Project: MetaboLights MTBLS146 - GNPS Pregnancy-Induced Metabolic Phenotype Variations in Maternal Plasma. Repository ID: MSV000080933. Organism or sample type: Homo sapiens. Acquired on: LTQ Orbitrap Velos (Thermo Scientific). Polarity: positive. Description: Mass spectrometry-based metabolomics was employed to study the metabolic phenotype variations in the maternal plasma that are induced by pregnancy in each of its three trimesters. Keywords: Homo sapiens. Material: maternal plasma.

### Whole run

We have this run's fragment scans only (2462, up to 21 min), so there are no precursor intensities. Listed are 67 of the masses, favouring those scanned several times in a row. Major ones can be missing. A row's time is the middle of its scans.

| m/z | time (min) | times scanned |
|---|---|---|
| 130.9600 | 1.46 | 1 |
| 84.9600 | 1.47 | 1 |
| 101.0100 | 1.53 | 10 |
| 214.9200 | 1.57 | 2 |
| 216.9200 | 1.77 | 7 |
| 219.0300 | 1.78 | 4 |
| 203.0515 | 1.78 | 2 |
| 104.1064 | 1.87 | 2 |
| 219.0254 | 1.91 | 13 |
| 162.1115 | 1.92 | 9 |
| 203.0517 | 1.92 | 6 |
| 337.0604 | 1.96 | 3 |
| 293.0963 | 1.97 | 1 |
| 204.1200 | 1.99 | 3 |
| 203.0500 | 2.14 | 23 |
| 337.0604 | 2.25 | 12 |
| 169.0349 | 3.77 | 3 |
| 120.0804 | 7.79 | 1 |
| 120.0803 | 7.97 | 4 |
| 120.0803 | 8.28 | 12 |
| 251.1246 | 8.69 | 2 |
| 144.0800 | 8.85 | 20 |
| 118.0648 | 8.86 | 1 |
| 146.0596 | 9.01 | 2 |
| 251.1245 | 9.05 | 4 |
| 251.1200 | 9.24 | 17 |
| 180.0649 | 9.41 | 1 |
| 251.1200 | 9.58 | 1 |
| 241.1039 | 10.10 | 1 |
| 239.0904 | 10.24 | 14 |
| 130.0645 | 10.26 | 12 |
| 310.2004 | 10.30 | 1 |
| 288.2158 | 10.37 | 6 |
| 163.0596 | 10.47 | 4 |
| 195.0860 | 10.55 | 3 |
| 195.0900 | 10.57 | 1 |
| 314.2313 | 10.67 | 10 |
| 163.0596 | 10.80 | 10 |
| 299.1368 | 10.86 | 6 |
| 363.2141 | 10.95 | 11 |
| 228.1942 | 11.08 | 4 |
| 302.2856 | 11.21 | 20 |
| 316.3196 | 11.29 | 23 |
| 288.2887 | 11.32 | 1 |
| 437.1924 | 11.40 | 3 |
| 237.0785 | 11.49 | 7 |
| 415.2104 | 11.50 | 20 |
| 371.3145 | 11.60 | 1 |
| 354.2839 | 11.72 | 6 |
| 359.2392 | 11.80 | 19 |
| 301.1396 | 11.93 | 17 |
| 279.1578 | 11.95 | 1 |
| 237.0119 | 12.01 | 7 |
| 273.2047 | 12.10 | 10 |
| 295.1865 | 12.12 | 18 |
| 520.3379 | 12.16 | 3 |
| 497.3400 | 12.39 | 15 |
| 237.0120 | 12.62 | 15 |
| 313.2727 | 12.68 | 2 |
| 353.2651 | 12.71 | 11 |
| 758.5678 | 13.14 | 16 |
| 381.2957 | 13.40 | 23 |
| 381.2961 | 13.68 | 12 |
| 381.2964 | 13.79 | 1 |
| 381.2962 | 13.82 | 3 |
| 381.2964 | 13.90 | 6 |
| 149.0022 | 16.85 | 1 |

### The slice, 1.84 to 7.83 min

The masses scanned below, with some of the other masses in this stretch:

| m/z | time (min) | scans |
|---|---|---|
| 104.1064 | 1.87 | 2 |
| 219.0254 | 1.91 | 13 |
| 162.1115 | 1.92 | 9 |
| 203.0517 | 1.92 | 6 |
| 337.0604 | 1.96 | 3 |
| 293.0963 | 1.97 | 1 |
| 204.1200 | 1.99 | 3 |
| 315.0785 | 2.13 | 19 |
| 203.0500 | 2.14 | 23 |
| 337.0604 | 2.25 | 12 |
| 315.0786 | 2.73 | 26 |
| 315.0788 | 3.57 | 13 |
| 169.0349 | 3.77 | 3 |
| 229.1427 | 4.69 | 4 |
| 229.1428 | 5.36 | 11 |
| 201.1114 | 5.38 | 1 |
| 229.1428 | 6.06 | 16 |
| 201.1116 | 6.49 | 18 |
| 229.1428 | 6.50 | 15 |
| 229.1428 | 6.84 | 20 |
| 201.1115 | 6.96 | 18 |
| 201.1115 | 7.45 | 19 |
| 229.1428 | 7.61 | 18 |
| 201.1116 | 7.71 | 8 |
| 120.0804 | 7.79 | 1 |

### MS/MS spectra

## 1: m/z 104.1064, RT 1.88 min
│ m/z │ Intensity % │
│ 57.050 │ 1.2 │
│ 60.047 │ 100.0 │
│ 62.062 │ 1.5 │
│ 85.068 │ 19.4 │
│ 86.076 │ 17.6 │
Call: Best ion formula, uncertain: C5H14NO+. This scan alone may not settle the call. Much of the strong signal is not assigned to this ion.

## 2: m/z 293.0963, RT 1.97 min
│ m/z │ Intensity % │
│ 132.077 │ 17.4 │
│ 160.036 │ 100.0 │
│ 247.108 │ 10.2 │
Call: Likely EDTA, O=C(O)CN(CCN(CC(=O)O)CC(=O)O)CC(=O)O (C10H16N2O8, [M+H]+). Estimated probability 0.86. Likely class: Carboxylic acids and derivatives. This scan alone may not settle the call.
Candidates for C10H16N2O8 [M+H]+, with the chance of each:
- EDTA, O=C(O)CN(CCN(CC(=O)O)CC(=O)O)CC(=O)O 0.86
- other 0.14

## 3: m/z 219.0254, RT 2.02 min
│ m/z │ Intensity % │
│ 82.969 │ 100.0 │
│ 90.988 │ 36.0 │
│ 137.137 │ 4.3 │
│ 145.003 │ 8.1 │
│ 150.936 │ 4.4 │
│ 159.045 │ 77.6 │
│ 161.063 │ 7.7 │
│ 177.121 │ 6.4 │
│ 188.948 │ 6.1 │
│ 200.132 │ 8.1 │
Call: Reads as inorganic or metal-containing ion. This scan alone may not settle the call. Estimated probability 0.75.

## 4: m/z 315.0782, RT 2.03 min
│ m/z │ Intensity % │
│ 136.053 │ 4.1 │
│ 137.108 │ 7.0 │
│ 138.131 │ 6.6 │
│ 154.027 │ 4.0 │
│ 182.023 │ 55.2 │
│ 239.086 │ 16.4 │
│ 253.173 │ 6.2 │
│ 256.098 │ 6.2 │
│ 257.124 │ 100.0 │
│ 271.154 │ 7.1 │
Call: Best ion formula, uncertain: C10H16N2NaO8+. This scan alone may not settle the call. Much of the strong signal is not assigned to this ion.

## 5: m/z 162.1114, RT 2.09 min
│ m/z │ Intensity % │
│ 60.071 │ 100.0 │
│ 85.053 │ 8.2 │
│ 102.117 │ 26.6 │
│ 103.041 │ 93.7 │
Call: Best ion formula, uncertain: C7H16NO3+. This scan alone may not settle the call. Much of the strong signal is not assigned to this ion.

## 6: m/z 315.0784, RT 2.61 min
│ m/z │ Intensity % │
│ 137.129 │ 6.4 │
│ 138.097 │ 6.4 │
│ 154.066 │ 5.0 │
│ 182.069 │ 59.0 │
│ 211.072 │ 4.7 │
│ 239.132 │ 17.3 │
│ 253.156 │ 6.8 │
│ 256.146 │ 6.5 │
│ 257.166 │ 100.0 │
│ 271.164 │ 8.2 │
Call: Best ion formula, uncertain: C10H16N2NaO8+. This scan alone may not settle the call. Much of the strong signal is not assigned to this ion.

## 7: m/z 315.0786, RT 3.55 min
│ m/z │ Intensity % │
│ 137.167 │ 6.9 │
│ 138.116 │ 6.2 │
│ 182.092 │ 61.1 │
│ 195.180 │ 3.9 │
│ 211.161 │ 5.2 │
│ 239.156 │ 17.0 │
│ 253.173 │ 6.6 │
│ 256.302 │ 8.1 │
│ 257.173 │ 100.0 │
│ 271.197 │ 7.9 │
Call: Best ion formula, uncertain: C10H16N2NaO8+. This scan alone may not settle the call. Much of the strong signal is not assigned to this ion.

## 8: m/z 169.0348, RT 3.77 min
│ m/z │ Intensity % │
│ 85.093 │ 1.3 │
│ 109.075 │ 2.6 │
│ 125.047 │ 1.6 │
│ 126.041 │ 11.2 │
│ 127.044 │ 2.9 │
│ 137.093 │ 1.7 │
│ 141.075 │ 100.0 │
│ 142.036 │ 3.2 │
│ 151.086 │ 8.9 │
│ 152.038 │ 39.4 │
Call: Best ion formula, uncertain: C5H5N4O3+. This scan alone may not settle the call. Much of the strong signal is not assigned to this ion.

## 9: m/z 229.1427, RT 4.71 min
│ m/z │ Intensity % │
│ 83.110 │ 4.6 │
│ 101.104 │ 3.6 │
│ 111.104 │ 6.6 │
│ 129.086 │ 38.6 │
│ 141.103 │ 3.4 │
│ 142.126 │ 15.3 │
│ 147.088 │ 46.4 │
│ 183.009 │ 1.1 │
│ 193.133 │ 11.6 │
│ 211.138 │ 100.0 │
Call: Best ion formula, uncertain: C12H21O4+. This scan alone may not settle the call. Much of the strong signal is not assigned to this ion.

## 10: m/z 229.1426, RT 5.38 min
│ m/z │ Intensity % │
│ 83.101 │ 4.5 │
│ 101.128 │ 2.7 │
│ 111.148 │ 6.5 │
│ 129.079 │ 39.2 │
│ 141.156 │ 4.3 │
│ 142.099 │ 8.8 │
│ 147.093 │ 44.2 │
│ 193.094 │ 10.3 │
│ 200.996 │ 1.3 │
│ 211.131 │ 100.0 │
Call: Best ion formula, uncertain: C12H21O4+. This scan alone may not settle the call. Estimated probability 0.80.
Peak assignments:
- 211.131 = C12H19O3+

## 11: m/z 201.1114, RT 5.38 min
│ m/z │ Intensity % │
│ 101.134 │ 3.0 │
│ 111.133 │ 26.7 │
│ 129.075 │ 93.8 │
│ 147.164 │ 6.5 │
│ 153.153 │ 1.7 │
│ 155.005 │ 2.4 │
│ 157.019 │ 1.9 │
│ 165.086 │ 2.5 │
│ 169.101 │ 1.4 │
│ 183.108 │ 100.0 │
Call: Best ion formula, uncertain: C10H17O4+. This scan alone may not settle the call. Much of the strong signal is not assigned to this ion.

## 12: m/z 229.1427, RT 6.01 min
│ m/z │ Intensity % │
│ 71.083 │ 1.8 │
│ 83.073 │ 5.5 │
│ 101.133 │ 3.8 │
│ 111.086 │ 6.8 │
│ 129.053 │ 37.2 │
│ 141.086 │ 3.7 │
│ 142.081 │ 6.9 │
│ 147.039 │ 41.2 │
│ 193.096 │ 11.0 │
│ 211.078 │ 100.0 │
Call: Best ion formula, uncertain: C12H21O4+. This scan alone may not settle the call. Much of the strong signal is not assigned to this ion.

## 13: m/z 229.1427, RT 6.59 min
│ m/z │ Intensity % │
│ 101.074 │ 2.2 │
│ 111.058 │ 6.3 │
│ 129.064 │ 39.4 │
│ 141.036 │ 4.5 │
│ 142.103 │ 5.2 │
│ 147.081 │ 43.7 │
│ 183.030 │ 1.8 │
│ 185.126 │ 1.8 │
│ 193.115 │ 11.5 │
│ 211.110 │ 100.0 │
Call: Best ion formula, uncertain: C12H21O4+. This scan alone may not settle the call. Much of the strong signal is not assigned to this ion.

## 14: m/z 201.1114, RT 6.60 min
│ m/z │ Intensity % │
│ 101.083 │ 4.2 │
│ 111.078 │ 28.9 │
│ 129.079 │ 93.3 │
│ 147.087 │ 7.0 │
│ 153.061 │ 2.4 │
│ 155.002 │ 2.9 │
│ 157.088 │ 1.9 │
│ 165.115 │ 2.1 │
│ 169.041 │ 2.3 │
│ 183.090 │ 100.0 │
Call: Best ion formula, uncertain: C10H17O4+. This scan alone may not settle the call. Much of the strong signal is not assigned to this ion.

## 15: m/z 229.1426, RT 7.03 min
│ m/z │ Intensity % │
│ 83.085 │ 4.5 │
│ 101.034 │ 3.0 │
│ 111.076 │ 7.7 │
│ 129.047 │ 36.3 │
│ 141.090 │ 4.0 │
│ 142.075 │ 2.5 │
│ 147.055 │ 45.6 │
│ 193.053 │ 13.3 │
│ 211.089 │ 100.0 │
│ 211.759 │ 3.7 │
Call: The ion is C12H21O4+. This scan alone may not settle the call. Much of the strong signal is not assigned to this ion.

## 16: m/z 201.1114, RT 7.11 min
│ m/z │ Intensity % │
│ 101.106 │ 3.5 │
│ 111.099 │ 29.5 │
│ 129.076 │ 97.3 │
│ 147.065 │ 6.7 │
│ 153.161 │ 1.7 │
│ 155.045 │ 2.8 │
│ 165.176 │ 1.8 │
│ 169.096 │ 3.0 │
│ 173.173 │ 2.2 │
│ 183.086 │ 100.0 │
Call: Best ion formula, uncertain: C10H17O4+. This scan alone may not settle the call. Much of the strong signal is not assigned to this ion.

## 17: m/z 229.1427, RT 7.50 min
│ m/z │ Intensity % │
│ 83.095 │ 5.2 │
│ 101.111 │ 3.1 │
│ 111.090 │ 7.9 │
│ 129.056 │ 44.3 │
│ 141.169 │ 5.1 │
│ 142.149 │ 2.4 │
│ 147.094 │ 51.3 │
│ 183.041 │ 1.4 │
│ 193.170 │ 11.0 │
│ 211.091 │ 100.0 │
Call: Best ion formula, uncertain: C12H21O4+. This scan alone may not settle the call. Much of the strong signal is not assigned to this ion.

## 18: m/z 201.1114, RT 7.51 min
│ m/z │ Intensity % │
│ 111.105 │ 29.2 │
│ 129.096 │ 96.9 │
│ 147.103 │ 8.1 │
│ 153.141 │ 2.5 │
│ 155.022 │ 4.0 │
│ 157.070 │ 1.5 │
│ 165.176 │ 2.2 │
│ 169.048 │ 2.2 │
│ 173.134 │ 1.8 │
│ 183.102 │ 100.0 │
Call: Best ion formula, uncertain: C10H17O4+. This scan alone may not settle the call. Much of the strong signal is not assigned to this ion.

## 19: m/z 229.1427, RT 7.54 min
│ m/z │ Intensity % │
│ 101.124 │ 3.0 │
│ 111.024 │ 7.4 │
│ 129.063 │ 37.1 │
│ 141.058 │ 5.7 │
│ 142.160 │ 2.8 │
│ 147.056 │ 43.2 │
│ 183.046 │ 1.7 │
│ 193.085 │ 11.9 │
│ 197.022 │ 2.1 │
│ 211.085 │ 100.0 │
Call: The ion is C12H21O4+. This scan alone may not settle the call. Much of the strong signal is not assigned to this ion.

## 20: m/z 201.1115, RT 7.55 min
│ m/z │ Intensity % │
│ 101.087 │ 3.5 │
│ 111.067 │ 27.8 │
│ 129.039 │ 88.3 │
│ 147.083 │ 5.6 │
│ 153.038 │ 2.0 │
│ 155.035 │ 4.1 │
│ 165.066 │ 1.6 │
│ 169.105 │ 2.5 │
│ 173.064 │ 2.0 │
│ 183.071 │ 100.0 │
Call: Best ion formula, uncertain: C10H17O4+. This scan alone may not settle the call. Much of the strong signal is not assigned to this ion.

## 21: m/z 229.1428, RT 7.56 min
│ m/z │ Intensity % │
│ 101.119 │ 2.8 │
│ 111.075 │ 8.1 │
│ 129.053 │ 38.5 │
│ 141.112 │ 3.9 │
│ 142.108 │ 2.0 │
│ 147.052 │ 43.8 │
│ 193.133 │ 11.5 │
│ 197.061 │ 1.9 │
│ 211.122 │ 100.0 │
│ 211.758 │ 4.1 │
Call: The ion is C12H21O4+. This scan alone may not settle the call. Much of the strong signal is not assigned to this ion.

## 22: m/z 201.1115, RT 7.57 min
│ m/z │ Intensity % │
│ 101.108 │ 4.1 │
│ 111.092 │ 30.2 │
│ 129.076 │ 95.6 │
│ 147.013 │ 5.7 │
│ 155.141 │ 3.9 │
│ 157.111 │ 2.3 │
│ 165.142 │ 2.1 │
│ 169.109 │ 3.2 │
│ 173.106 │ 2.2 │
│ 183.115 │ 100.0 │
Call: Best ion formula, uncertain: C10H17O4+. This scan alone may not settle the call. Much of the strong signal is not assigned to this ion.

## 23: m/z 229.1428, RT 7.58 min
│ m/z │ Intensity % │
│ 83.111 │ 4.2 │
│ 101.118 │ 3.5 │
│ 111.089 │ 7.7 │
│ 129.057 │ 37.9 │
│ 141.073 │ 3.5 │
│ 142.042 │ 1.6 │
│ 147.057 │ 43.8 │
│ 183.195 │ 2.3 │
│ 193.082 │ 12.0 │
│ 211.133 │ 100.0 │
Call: Best ion formula, uncertain: C12H21O4+. This scan alone may not settle the call. Estimated probability 0.85.
Peak assignments:
- 211.133 = C12H19O3+

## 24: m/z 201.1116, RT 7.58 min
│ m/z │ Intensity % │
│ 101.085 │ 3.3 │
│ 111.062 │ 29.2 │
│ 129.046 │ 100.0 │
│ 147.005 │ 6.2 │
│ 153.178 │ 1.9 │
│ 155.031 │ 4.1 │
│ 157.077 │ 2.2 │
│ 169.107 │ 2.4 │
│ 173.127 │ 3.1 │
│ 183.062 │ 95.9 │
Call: Best ion formula, uncertain: C10H17O4+. This scan alone may not settle the call. Much of the strong signal is not assigned to this ion.

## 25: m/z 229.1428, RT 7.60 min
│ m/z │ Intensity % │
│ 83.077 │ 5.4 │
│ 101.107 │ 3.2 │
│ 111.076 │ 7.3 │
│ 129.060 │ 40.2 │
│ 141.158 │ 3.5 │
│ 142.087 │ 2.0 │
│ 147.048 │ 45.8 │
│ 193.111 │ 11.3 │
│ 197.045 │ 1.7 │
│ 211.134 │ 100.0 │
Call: C12H21O4+; most likely C12H20O4 as [M+H]+. No structure assigned. Estimated probability 0.71.
Peak assignments:
- 211.134 = C12H19O3+

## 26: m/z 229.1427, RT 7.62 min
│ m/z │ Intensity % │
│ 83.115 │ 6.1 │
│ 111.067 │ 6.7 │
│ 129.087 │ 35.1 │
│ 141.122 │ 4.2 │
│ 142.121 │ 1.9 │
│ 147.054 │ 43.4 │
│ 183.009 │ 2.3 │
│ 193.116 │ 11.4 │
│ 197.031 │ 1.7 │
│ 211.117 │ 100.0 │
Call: Best ion formula, uncertain: C12H21O4+. This scan alone may not settle the call. Much of the strong signal is not assigned to this ion.

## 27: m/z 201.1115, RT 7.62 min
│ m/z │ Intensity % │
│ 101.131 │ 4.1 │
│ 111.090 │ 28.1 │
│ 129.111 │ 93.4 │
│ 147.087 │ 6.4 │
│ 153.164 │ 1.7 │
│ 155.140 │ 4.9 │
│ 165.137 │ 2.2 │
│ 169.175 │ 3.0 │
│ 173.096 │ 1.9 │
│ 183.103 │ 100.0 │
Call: Best ion formula, uncertain: C10H17O4+. This scan alone may not settle the call.

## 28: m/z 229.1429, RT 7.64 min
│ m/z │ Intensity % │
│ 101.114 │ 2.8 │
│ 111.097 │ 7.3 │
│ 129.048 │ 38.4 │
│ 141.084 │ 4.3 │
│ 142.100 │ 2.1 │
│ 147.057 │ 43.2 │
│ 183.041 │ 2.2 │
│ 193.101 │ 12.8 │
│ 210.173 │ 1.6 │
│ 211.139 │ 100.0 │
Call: Best ion formula, uncertain: C12H21O4+. This scan alone may not settle the call. Much of the strong signal is not assigned to this ion.

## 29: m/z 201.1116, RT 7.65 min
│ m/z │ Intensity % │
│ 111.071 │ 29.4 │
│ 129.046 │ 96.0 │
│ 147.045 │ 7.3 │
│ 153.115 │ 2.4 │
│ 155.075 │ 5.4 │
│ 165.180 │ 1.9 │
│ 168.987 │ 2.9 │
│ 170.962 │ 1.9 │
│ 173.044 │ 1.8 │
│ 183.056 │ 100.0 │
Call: Best ion formula, uncertain: C10H17O4+. This scan alone may not settle the call. Much of the strong signal is not assigned to this ion.

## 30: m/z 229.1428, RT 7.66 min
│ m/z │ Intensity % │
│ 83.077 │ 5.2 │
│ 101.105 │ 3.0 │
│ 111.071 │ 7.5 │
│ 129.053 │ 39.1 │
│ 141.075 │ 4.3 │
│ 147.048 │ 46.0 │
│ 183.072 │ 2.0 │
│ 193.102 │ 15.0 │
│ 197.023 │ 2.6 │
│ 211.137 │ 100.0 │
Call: Best ion formula, uncertain: C12H21O4+. This scan alone may not settle the call. Much of the strong signal is not assigned to this ion.

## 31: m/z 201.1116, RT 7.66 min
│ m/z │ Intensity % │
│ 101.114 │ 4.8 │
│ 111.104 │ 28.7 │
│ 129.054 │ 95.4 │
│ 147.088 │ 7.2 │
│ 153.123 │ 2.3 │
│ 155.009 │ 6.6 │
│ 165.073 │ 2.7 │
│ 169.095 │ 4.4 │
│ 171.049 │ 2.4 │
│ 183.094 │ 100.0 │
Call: Best ion formula, uncertain: C10H17O4+. This scan alone may not settle the call. Much of the strong signal is not assigned to this ion.

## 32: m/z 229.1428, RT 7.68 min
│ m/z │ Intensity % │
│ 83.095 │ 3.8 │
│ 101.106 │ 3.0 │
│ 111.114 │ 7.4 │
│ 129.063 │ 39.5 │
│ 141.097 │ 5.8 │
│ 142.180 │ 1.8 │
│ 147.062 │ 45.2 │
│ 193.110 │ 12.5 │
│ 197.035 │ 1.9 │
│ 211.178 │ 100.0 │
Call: The ion is C12H21O4+. This scan alone may not settle the call. Much of the strong signal is not assigned to this ion.

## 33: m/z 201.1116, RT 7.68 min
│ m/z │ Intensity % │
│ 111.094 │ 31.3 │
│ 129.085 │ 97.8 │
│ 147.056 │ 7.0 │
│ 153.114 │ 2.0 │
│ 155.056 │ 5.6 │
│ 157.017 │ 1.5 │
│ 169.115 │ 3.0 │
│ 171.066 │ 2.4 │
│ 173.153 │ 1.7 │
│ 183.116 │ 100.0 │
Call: Best ion formula, uncertain: C10H17O4+. This scan alone may not settle the call. Much of the strong signal is not assigned to this ion.

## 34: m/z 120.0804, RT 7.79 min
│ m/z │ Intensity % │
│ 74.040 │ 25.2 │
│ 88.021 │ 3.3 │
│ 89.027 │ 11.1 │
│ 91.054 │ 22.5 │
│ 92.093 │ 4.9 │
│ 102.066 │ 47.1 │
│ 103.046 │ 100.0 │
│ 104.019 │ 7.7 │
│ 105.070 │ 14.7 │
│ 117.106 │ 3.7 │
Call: Best ion formula, uncertain: C8H10N+. Much of the strong signal is not assigned to this ion.

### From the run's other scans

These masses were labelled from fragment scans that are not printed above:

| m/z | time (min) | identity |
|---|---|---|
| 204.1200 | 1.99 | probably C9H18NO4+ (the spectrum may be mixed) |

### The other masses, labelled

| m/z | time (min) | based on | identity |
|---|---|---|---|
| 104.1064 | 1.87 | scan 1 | tentatively C5H14NO+ (the spectrum may be mixed) |
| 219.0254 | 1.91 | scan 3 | probably an inorganic or metal-containing ion |
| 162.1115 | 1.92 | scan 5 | tentatively C7H16NO3+ (the spectrum may be mixed) |
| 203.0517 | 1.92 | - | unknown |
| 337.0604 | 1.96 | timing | probably [M+2Na-H]+ of the molecule that gives 293.0963 (likely EDTA), usually a lab contaminant |
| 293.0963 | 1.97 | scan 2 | likely EDTA, C10H16N2O8 [M+H]+, usually a lab contaminant |
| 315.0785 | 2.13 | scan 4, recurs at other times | tentatively C10H16N2NaO8+ (the spectrum may be mixed) (perhaps background, or a peak's tail) |
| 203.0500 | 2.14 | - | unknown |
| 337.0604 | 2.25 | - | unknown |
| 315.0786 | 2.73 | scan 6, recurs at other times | tentatively C10H16N2NaO8+ (the spectrum may be mixed) (perhaps background, or a peak's tail) |
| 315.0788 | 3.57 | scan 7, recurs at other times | tentatively C10H16N2NaO8+ (the spectrum may be mixed) (perhaps background, or a peak's tail) |
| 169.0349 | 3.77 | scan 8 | tentatively C5H5N4O3+ (the spectrum may be mixed) |
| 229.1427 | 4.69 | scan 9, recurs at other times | tentatively C12H21O4+ (the spectrum may be mixed) (perhaps background, or a peak's tail) |
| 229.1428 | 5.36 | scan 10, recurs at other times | tentatively C12H21O4+ (perhaps background, or a peak's tail) |
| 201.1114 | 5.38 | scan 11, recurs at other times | tentatively C10H17O4+ (the spectrum may be mixed) (perhaps background, or a peak's tail) |
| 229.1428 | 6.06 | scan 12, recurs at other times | tentatively C12H21O4+ (the spectrum may be mixed) (perhaps background, or a peak's tail) |
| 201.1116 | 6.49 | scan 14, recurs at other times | tentatively C10H17O4+ (the spectrum may be mixed) (perhaps background, or a peak's tail) |
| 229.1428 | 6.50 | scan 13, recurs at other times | tentatively C12H21O4+ (the spectrum may be mixed) (perhaps background, or a peak's tail) |
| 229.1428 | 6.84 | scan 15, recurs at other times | probably C12H21O4+ (the spectrum may be mixed) (perhaps background, or a peak's tail) |
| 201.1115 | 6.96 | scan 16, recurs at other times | tentatively C10H17O4+ (the spectrum may be mixed) (perhaps background, or a peak's tail) |
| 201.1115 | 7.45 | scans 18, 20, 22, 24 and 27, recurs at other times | tentatively C10H17O4+ (the spectrum may be mixed) (perhaps background, or a peak's tail) |
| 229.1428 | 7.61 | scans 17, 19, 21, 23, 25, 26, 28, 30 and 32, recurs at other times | probably C12H20O4 [M+H]+ (perhaps background, or a peak's tail) |
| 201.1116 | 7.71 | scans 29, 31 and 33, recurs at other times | tentatively C10H17O4+ (the spectrum may be mixed) (perhaps background, or a peak's tail) |
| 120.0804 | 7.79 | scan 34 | tentatively C8H10N+ (the spectrum may be mixed) |

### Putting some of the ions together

- At 1.97 min, 2 masses probably come from one molecule, likely EDTA (C10H16N2O8), usually a lab contaminant: 293.0963 [M+H]+ and 337.0604 [M+2Na-H]+.